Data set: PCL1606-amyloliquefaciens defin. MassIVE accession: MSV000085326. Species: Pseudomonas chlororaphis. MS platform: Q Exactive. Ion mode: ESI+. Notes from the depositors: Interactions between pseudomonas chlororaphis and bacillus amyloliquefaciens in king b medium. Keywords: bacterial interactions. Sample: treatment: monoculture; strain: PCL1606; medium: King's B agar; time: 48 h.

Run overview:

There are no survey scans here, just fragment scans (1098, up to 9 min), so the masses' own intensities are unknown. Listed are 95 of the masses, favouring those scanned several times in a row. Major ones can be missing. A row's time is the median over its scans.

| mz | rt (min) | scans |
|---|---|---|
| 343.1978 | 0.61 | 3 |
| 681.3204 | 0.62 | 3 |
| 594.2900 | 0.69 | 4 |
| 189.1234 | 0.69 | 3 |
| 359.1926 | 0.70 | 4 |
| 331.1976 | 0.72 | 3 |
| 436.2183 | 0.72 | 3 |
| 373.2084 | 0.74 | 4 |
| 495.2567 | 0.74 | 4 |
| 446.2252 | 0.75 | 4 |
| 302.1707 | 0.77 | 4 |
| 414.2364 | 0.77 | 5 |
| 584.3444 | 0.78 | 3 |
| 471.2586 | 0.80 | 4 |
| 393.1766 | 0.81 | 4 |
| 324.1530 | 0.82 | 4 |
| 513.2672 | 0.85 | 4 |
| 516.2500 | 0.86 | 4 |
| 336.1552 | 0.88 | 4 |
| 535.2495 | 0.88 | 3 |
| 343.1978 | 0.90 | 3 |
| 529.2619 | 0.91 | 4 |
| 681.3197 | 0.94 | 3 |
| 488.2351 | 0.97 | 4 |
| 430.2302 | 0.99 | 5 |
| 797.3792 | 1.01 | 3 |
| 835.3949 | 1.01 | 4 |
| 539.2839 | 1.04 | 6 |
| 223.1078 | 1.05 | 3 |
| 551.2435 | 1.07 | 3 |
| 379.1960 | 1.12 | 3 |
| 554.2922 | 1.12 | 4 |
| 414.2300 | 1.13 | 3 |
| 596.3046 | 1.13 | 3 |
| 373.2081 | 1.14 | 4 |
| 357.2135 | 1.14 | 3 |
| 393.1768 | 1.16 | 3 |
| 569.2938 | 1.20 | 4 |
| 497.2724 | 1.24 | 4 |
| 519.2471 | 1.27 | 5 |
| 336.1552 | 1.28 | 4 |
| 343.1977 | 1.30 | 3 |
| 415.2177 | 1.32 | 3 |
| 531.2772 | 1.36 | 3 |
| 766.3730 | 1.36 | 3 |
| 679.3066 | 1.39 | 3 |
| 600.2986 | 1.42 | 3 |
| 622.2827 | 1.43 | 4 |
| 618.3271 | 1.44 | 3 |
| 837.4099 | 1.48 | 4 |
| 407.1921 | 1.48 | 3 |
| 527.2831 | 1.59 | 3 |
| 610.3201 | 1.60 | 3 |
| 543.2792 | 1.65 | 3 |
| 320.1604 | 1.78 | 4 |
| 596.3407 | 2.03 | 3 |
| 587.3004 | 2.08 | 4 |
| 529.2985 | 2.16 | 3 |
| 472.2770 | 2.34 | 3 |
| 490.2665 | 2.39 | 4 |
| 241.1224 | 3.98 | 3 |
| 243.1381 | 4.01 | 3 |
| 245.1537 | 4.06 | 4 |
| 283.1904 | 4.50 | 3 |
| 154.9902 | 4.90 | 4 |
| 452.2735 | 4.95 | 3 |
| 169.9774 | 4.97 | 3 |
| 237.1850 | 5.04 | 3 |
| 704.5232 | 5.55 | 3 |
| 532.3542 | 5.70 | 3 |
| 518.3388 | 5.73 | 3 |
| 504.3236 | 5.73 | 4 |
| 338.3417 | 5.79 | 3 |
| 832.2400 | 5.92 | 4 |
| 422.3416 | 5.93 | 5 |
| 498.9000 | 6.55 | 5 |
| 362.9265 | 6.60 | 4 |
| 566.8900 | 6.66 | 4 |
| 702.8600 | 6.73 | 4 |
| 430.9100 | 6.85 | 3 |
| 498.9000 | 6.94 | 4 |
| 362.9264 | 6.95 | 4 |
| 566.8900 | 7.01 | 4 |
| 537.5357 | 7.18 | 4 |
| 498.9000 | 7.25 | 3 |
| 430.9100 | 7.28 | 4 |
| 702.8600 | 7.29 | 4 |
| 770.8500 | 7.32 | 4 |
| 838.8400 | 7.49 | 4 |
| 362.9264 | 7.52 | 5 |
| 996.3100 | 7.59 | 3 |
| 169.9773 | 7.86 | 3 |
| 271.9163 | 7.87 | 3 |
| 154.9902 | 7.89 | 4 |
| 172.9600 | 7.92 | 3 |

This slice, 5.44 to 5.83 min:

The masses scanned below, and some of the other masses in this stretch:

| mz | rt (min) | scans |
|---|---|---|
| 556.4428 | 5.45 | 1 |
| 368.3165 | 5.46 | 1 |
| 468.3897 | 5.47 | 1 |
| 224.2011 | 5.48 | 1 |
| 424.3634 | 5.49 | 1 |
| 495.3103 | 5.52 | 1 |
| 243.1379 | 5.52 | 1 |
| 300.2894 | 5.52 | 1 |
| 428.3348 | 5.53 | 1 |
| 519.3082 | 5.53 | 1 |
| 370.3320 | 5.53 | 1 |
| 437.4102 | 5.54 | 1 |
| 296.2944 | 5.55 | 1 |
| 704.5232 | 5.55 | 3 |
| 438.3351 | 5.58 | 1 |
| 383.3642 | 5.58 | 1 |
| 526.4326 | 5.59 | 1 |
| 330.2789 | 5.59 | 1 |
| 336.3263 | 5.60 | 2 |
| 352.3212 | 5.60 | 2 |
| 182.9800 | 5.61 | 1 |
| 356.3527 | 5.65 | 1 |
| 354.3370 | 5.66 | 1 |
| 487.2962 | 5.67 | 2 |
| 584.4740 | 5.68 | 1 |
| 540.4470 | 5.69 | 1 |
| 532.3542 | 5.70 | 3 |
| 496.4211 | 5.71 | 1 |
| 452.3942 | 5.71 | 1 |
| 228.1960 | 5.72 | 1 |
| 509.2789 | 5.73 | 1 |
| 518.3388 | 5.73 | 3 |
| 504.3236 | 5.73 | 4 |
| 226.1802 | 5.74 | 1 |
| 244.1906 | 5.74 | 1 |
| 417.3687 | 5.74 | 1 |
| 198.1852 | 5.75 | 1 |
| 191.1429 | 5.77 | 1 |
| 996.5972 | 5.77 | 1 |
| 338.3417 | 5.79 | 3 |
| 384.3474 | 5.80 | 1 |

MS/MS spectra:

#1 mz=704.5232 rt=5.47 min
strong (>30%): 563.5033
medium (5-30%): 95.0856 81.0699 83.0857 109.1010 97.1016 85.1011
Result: Fragments: 563.5033 C36H67O4+, 95.0856 C7H11+, 83.0857 C6H11+, 81.0699 C6H9+. phosphatidylethanolamine; PE 33:1; C38H74NO8P; [M+H]+.

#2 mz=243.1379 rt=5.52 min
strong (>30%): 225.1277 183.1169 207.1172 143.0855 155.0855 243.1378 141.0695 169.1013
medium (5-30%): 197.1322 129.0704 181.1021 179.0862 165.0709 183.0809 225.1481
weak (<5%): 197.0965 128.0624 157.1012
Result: Assigned ions: 225.1277 C16H17O+, 207.1172 C16H15+, 183.1169 C14H15+, 143.0855 C11H11+. Ion formula C16H19O2+; adduct and structure open.

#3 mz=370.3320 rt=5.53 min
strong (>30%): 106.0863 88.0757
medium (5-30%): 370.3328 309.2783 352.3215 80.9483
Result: Fragment formulas: 352.3215 C22H42NO2+, 309.2783 C20H37O2+, 106.0863 C4H12NO2+, 88.0757 C4H10NO+. Lipid FA 18:1 amide of diethanolamine (C22H43NO3, [M+H]+); chains and positions are not fixed.

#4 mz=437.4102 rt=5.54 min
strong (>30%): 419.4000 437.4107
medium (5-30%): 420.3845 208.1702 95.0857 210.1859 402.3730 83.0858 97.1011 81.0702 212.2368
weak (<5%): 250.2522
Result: Assigned product ions: 420.3845 C27H50NO2+, 419.4000 C27H51N2O+, 208.1702 C13H22NO+, 95.0857 C7H11+. Ion formula C27H53N2O2+; adduct and structure open.

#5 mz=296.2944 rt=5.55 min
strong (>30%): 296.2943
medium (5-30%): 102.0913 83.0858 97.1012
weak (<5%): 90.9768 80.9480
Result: Peaks explained: 102.0913 C5H12NO+, 97.1012 C7H13+, 83.0858 C6H11+. C19H38NO+; most likely C19H37NO as [M+H]+. No structure assigned.

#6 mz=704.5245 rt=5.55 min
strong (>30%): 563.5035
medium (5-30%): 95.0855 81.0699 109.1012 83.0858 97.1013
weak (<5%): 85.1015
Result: Assigned product ions: 563.5035 C36H67O4+, 109.1012 C8H13+, 97.1013 C7H13+, 95.0855 C7H11+, 83.0858 C6H11+, 81.0699 C6H9+. Fragments are those of a phosphatidylethanolamine. Mass fits PE 33:1, C38H74NO8P, as [M+H]+. Only the total of carbons and double bonds is known.

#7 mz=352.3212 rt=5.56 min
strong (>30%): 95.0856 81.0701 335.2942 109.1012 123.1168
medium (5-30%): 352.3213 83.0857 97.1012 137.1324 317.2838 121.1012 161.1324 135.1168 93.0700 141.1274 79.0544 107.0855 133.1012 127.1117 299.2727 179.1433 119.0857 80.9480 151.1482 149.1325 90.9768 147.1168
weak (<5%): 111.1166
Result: Peaks explained: 335.2942 C22H39O2+, 109.1012 C8H13+, 95.0856 C7H11+, 81.0701 C6H9+. Ion formula C22H42NO2+; adduct and structure open.

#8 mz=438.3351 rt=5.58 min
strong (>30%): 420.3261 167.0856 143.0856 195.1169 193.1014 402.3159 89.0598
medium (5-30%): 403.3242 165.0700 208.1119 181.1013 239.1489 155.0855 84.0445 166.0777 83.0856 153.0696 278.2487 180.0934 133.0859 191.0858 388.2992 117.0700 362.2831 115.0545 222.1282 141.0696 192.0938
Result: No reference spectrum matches. No confident formula. Precursor loses H2O to 420.3261. Low-mass fragments fit 155.0855 C12H11+, 143.0856 C11H11+, 89.0598 C4H9O2+, 84.0445 C4H6NO+, 83.0856 C6H11+. Often a marker: 89.0598 (polyethylene glycol unit), 84.0445 (glutamate or glutamine fragment); isomers are possible.

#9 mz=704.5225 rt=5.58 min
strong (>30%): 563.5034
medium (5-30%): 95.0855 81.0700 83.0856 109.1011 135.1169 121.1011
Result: Peaks explained: 563.5034 C36H67O4+, 135.1169 C10H15+, 109.1011 C8H13+, 95.0855 C7H11+, 83.0856 C6H11+, 81.0700 C6H9+. Lipid: PE 33:1 (C38H74NO8P, [M+H]+). Sum composition; the individual chains are not resolved.

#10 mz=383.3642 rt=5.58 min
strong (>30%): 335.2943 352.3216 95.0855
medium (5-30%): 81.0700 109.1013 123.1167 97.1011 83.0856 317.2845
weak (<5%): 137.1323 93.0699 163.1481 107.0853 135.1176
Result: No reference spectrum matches. Formula candidates: C23H47N2O2+ 0.15. Precursor loses CH5N to 352.3216. Low-mass fragments fit 123.1167 C9H15+, 109.1013 C8H13+, 97.1011 C7H13+, 95.0855 C7H11+, 81.0700 C6H9+.

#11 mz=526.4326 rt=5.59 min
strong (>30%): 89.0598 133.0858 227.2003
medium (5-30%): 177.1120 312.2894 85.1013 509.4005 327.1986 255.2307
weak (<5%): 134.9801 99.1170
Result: Peaks explained: 255.2307 C16H31O2+, 227.2003 C14H27O2+, 99.1170 C7H15+, 85.1013 C6H13+. C27H60NO8+; most likely C27H56O8 as [M+NH4]+. No structure assigned. Likely class: Organooxygen compounds.
Candidates for C27H56O8 [M+NH4]+, with the chance of each:
CCCCCCCCCCCCCOCCOCCOCCOCCOCCOCCOCCO 45%
CC(C)CCCCCCCCCCOCCOCCOCCOCCOCCOCCOCCO 6%
not listed 49%

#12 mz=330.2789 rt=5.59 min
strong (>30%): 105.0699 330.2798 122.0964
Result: Peaks explained: 122.0964 C8H12N+, 105.0699 C8H9+. C22H36NO+; most likely C22H35NO as [M+H]+. No structure assigned.

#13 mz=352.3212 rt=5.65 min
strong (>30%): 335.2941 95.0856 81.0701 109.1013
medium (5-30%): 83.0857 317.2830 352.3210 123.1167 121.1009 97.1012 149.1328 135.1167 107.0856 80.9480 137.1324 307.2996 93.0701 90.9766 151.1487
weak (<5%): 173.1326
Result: Ion formula C22H42NO2+; adduct and structure open.

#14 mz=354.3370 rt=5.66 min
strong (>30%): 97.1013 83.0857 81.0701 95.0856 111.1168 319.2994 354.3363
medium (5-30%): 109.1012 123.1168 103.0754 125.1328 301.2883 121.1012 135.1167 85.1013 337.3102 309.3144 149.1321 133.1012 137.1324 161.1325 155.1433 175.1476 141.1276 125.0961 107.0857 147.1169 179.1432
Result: Fragments: 97.1013 C7H13+, 83.0857 C6H11+. Ion formula C22H44NO2+; adduct and structure open.

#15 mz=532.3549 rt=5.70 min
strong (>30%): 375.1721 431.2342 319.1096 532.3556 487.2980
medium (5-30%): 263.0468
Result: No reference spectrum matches. Formula candidates: C31H51NO4P+ 0.33. Precursor loses C2H7N to 487.2980.

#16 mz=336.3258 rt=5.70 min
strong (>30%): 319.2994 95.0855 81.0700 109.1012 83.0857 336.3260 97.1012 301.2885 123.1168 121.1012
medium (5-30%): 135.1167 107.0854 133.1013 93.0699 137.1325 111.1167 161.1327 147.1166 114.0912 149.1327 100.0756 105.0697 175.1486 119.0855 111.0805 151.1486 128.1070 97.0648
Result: Peaks explained: 319.2994 C22H39O+, 95.0855 C7H11+. Ion formula C22H42NO+; adduct and structure open.

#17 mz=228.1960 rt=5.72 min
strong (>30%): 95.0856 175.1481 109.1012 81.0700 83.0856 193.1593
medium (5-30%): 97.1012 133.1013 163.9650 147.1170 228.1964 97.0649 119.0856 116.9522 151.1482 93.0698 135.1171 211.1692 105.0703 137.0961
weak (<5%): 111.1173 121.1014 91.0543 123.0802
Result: Assigned product ions: 193.1593 C13H21O+, 175.1481 C13H19+, 109.1012 C8H13+, 95.0856 C7H11+, 83.0856 C6H11+, 81.0700 C6H9+. Ion formula C13H26NO2+; adduct and structure open. Likely class: Fatty Acyls.

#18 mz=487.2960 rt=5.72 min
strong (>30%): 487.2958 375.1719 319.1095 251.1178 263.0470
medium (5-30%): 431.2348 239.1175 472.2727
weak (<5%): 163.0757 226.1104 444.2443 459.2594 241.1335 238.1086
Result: Assigned ions: 375.1719 C21H28O4P+, 319.1095 C17H20O4P+. Tentatively CC(C)(C)c1cc2c(c(C(C)(C)C)c1)OP(=O)(O)Oc1c(cc(C(C)(C)C)cc1C(C)(C)C)C2 (C29H43O4P, [M+H]+). Likely class: Organic phosphoric acids and derivatives.
Candidates for C29H43O4P [M+H]+, with the chance of each:
CC(C)(C)c1cc2c(c(C(C)(C)C)c1)OP(=O)(O)Oc1c(cc(C(C)(C)C)cc1C(C)(C)C)C2 51%
CC(C)(C)c1ccc2c(C(C)(C)C)c1Cc1c(C(C)(C)C)ccc(c1C(C)(C)C)OP(=O)(O)O2 4%
COP1(=O)Oc2c(cc(C(C)(C)C)cc2C(C)(C)C)-c2cc(C(C)(C)C)cc(C(C)(C)C)c2O1 4%
CC(C)(C)c1cc2c(c(C(C)(C)C)c1)Cc1c(cc(C(C)(C)C)cc1C(C)(C)C)OP(=O)(O)O2 4%
not listed 37%

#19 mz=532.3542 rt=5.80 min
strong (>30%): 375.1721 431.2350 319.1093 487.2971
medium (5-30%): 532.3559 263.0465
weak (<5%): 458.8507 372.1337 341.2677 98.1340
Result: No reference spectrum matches. Formula candidates: C33H46N3O3+ 0.20. Precursor loses C2H7N to 487.2971.

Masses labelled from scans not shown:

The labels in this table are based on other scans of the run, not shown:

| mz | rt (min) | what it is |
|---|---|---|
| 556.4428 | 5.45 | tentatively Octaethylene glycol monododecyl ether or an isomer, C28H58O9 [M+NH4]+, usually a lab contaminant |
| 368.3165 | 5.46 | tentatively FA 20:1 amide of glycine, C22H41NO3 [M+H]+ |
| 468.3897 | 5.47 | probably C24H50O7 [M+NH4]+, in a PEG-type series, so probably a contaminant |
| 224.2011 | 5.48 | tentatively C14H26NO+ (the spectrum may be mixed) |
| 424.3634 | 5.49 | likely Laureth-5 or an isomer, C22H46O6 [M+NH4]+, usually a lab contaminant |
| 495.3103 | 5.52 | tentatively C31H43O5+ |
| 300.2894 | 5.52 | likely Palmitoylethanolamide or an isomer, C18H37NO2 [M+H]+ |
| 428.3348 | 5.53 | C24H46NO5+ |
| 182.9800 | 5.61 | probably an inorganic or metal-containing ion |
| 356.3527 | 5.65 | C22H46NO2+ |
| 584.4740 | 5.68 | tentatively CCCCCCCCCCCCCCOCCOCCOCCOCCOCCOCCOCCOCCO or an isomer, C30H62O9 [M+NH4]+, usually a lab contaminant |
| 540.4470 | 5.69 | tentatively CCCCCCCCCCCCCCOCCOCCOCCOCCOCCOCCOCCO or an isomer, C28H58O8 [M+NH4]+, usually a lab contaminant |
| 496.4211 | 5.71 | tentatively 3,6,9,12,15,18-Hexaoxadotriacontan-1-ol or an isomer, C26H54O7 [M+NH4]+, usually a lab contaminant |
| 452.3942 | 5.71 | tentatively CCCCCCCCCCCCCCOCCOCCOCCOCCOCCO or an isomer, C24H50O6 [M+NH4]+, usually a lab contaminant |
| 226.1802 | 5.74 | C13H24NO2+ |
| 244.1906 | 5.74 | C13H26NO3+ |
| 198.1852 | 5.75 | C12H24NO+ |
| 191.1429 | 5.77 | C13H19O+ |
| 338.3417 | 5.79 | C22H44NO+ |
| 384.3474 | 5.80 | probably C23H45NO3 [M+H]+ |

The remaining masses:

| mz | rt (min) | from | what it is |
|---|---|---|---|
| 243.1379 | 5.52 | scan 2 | C16H19O2+ |
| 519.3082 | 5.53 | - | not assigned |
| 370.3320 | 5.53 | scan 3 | FA 18:1 amide of diethanolamine, C22H43NO3 [M+H]+, usually a lab contaminant |
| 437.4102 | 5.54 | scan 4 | C27H53N2O2+ |
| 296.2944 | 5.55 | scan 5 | probably C19H37NO [M+H]+ |
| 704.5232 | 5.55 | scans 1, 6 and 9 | PE 33:1, C38H74NO8P [M+H]+ |
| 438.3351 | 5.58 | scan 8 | not assigned |
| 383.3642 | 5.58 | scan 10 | not assigned |
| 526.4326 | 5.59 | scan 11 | probably C27H56O8 [M+NH4]+ |
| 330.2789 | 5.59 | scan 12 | probably C22H35NO [M+H]+ |
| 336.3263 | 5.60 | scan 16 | C22H42NO+ |
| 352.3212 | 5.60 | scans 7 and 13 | C22H42NO2+ |
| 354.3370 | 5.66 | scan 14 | C22H44NO2+ |
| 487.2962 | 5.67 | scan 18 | tentatively CC(C)(C)c1cc2c(c(C(C)(C)C)c1)OP(=O)(O)Oc1c(cc(C(C)(C)C)cc1C(C)(C)C)C2, C29H43O4P [M+H]+, usually a lab contaminant |
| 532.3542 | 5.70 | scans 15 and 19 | not assigned |
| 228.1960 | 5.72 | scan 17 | C13H26NO2+ |
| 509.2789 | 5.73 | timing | probably [M+Na]+ of the molecule that gives 487.2962 (C29H43O4P), usually a lab contaminant |
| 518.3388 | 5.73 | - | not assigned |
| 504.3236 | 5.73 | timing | probably [M+NH4]+ of the molecule that gives 487.2962 (C29H43O4P), usually a lab contaminant |
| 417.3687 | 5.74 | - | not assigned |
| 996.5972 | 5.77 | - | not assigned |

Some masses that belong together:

- At 5.67 min, 3 masses probably come from one molecule, tentatively CC(C)(C)c1cc2c(c(C(C)(C)C)c1)OP(=O)(O)Oc1c(cc(C(C)(C)C)cc1C(C)(C)C)C2 (C29H43O4P), usually a lab contaminant: 487.2962 [M+H]+, 509.2789 [M+Na]+ and 504.3236 [M+NH4]+.